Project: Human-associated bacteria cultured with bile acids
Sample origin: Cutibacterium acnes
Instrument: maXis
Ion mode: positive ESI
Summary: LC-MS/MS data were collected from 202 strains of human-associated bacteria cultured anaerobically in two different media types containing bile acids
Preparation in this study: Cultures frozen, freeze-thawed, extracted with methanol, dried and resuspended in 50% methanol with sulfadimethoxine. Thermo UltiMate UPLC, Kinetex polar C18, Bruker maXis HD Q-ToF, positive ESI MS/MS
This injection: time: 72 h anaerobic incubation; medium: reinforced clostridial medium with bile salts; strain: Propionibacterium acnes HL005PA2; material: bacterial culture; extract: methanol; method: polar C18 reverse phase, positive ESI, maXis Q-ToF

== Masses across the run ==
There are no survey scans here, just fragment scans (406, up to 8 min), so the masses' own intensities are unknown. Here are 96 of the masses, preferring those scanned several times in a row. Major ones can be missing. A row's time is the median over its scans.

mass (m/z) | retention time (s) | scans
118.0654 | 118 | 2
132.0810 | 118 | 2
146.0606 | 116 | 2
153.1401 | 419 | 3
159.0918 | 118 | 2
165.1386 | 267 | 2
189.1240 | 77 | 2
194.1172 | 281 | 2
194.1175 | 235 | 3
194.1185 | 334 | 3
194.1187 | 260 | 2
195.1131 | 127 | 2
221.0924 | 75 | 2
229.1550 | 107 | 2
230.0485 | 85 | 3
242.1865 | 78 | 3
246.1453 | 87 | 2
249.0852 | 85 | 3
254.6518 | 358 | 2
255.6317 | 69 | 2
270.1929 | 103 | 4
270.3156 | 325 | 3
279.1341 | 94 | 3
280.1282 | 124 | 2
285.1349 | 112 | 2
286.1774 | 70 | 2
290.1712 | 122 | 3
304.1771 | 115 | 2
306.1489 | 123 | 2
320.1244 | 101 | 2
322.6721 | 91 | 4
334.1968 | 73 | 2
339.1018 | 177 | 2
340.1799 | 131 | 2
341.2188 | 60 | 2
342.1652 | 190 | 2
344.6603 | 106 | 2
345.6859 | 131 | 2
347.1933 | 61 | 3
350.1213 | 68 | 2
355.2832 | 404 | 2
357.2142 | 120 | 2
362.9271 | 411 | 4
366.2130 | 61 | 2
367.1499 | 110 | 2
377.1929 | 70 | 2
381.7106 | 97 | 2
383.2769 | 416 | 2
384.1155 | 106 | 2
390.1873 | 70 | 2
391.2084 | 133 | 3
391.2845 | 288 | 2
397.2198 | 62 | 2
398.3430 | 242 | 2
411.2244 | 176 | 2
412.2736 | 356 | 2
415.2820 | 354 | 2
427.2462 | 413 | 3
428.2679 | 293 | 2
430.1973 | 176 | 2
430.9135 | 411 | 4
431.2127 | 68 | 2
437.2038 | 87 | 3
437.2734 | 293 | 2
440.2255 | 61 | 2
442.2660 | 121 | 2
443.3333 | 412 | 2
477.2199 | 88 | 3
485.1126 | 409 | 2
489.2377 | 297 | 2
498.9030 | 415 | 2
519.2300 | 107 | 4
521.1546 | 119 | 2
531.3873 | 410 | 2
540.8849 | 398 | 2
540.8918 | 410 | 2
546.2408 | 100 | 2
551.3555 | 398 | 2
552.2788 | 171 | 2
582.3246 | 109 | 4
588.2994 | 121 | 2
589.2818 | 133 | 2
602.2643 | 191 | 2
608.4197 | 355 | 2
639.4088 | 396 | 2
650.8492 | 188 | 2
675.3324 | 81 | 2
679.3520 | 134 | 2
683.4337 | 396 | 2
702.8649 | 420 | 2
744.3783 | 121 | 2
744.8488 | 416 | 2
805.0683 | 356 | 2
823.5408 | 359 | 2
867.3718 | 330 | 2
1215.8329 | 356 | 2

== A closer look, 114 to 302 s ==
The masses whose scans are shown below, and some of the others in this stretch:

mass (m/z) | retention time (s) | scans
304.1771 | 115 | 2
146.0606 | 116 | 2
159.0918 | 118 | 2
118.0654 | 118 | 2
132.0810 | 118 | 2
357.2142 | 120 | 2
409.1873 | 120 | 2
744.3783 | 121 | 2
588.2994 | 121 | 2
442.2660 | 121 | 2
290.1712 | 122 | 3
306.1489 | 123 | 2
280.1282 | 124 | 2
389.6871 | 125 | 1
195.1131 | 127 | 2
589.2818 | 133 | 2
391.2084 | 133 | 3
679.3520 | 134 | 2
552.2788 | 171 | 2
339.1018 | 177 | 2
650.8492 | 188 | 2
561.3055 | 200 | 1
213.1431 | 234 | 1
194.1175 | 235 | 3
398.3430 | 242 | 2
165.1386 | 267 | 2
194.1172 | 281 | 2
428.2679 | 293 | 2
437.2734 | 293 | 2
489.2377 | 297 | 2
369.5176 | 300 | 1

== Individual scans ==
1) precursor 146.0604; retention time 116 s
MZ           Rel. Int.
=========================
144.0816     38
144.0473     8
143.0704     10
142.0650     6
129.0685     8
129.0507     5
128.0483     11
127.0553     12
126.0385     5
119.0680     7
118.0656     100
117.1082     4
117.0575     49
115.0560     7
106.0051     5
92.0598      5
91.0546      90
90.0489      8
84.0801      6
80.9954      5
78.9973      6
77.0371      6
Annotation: Ion formula C9H8NO+; adduct and structure open. Likely class: Indoles and derivatives.
Annotated peaks: 91.0546 = C7H7+; 117.0575 = C8H7N+•; 118.0656 = C8H8N+

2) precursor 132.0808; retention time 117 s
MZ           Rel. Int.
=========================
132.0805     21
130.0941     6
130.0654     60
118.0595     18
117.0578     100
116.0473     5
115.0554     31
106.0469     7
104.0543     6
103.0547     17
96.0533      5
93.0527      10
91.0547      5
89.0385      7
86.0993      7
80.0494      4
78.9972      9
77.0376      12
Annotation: Ion formula C9H10N+; adduct and structure open. Possibly formed in the source.
Annotated peaks: 77.0376 = C6H5+; 80.0494 = C5H6N+; 89.0385 = C7H5+; 91.0547 = C7H7+; 103.0547 = C8H7+; 117.0578 = C8H7N+•; 132.0805 = C9H10N+ (precursor)

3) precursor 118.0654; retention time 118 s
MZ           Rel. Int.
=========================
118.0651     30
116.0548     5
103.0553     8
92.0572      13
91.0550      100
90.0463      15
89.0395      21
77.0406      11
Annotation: Ion formula C8H8N+; adduct and structure open.
Annotated peaks: 89.0395 = C7H5+; 90.0463 = C7H6+•; 91.0550 = C7H7+; 118.0651 = C8H8N+ (precursor)

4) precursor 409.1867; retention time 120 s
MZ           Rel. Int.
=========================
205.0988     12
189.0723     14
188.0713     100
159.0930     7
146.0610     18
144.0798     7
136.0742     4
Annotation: Ion formula C22H25N4O4+; adduct and structure open. Likely class: Indoles and derivatives.
Annotated peaks: 144.0798 = C10H10N+; 146.0610 = C9H8NO+; 188.0713 = C11H10NO2+

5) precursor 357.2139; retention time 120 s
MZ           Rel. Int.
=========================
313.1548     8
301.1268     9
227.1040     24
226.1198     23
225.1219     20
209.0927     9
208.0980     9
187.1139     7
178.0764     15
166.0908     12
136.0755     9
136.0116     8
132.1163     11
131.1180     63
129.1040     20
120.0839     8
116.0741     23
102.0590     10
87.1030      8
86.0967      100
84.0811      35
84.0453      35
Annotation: Ion C16H29N4O5+, likely [M+H]+ of C16H28N4O5; structure open. Likely class: Carboxylic acids and derivatives.
Annotated peaks: 84.0453 = C4H6NO+; 84.0811 = C5H10N+; 86.0967 = C5H12N+; 131.1180 = C6H15N2O+; 136.0755 = C8H10NO+; 208.0980 = C11H14NO3+; 209.0927 = C10H13N2O3+; 227.1040 = C13H13N3O+•

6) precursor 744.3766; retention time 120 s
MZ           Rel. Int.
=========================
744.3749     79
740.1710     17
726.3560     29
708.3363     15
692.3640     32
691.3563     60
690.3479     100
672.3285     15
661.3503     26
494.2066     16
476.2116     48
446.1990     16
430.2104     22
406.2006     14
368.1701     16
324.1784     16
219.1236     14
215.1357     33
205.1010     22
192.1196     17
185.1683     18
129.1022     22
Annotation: Best formula C42H46FN9O3 as [M+H]+; not identified further.
Annotated peaks: 129.1022 = C6H13N2O+; 219.1236 = C11H15N4O+; 324.1784 = C13H22N7O3+; 672.3285 = C42H40N8O+•; 690.3479 = C42H41FN9+; 691.3563 = C42H42FN9+•; 708.3363 = C42H41FN8O2+•; 744.3749 = C42H47FN9O3+ (precursor)

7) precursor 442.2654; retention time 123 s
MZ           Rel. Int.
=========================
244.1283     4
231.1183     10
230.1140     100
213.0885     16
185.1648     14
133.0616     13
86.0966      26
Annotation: Ion C20H36N5O6+, likely [M+H]+ of C20H35N5O6; structure open.
Annotated peaks: 86.0966 = C5H12N+; 133.0616 = C4H9N2O3+; 185.1648 = C10H21N2O+; 213.0885 = C12H11N3O+•; 230.1140 = C9H16N3O4+; 244.1283 = C10H18N3O4+
Candidates for C20H35N5O6 [M+H]+, with the chance of each: CCC(C)C(N)C(=O)NC(C(=O)N1CCCC1C(=O)NC(CC(N)=O)C(=O)O)C(C)C (in silico) 10%; CC(C)CC(N)C(=O)NC(C(=O)N1CCCC1C(=O)NC(CC(N)=O)C(=O)O)C(C)C (in silico) 7%; something else 83%

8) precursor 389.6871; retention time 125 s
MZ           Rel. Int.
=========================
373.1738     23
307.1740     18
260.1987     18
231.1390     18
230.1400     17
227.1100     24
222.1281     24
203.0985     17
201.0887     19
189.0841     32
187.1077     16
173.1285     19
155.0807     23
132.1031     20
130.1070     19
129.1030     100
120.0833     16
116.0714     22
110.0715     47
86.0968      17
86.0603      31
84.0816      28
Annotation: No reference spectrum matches. No confident formula. Low-mass fragments fit 129.1030 C6H13N2O+, 116.0714 C5H10NO2+, 86.0968 C5H12N+, 86.0603 C4H8NO+, 84.0816 C5H10N+. Commonly read as 86.0968 (leucine or isoleucine immonium), 84.0816 (lysine or pipecolate immonium), though other structures fit.

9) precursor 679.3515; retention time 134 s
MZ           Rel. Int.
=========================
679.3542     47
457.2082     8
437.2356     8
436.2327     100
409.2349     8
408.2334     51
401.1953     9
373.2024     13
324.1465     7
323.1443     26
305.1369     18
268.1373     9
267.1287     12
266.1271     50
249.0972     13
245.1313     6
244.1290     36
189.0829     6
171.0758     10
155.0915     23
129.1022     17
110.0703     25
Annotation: Ion C29H47N10O9+, likely [M+H]+ of C29H46N10O9; structure open. Likely class: Polypeptides.
Annotated peaks: 110.0703 = C5H8N3+; 129.1022 = C6H13N2O+; 171.0758 = C7H11N2O3+; 244.1290 = C10H18N3O4+; 457.2082 = C23H29N4O6+; 679.3542 = C29H47N10O9+ (precursor)
Candidates for C29H46N10O9 [M+H]+, with the chance of each: CC(C)CC(NC(=O)CNC(=O)C(CCC(N)=O)NC(=O)C(N)Cc1cnc[nH]1)C(=O)N1CCCC1C(=O)NC(CCC(N)=O)C(=O)O 46%; CCC(C)C(NC(=O)CNC(=O)C(CCC(N)=O)NC(=O)C(N)Cc1cnc[nH]1)C(=O)N1CCCC1C(=O)NC(CCC(N)=O)C(=O)O (in silico) 5%; something else 49%

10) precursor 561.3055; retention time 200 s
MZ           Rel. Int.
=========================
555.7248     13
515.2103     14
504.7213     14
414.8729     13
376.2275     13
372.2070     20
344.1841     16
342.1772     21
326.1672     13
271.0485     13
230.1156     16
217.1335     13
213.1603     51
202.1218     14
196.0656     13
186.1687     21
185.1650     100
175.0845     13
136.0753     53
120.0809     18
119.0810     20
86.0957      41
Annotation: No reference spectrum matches. No confident formula. Low-mass fragments fit 120.0809 C8H10N+, 119.0810 C4H11N2O2+, 86.0957 C5H12N+. Commonly read as 120.0809 (phenylalanine immonium), 86.0957 (leucine or isoleucine immonium), though other structures fit.

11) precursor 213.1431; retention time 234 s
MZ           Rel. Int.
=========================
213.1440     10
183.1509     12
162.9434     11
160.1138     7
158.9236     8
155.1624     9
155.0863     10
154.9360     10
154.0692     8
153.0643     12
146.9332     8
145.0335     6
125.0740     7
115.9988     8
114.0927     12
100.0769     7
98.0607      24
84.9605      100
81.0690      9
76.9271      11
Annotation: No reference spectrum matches. No confident formula.

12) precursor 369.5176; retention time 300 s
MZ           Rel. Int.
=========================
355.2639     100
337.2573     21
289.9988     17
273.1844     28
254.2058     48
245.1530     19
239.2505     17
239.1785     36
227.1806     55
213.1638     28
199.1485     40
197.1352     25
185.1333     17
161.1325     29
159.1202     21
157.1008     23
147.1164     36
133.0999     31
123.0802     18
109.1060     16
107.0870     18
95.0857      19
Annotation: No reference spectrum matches. No confident formula. Low-mass fragments fit 161.1325 C12H17+, 157.1008 C12H13+, 147.1164 C11H15+, 95.0857 C7H11+.

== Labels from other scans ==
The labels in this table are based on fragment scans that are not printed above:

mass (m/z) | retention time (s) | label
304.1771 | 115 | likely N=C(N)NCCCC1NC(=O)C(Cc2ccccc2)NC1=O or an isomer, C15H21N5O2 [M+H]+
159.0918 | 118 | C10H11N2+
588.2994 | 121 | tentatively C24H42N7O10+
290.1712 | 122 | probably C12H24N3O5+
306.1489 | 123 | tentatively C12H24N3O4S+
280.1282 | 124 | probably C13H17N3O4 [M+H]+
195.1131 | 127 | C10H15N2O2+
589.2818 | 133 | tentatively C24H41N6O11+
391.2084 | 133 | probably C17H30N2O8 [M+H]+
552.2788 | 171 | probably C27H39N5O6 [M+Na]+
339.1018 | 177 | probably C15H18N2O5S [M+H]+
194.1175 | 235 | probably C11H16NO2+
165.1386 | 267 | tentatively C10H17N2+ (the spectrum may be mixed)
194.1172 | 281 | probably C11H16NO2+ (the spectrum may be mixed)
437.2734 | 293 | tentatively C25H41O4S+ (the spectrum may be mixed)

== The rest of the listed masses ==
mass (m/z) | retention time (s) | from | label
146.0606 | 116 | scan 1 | C9H8NO+
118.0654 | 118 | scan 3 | C8H8N+
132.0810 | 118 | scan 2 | C9H10N+
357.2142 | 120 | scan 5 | probably C16H28N4O5 [M+H]+
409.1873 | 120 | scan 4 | C22H25N4O4+
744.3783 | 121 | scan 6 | probably C42H46FN9O3 [M+H]+
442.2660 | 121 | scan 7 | probably C20H35N5O6 [M+H]+
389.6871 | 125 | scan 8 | unknown
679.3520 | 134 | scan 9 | probably C29H46N10O9 [M+H]+
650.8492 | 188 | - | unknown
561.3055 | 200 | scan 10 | unknown
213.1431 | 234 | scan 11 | unknown
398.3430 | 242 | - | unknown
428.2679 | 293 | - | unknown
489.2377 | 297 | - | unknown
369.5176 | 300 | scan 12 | unknown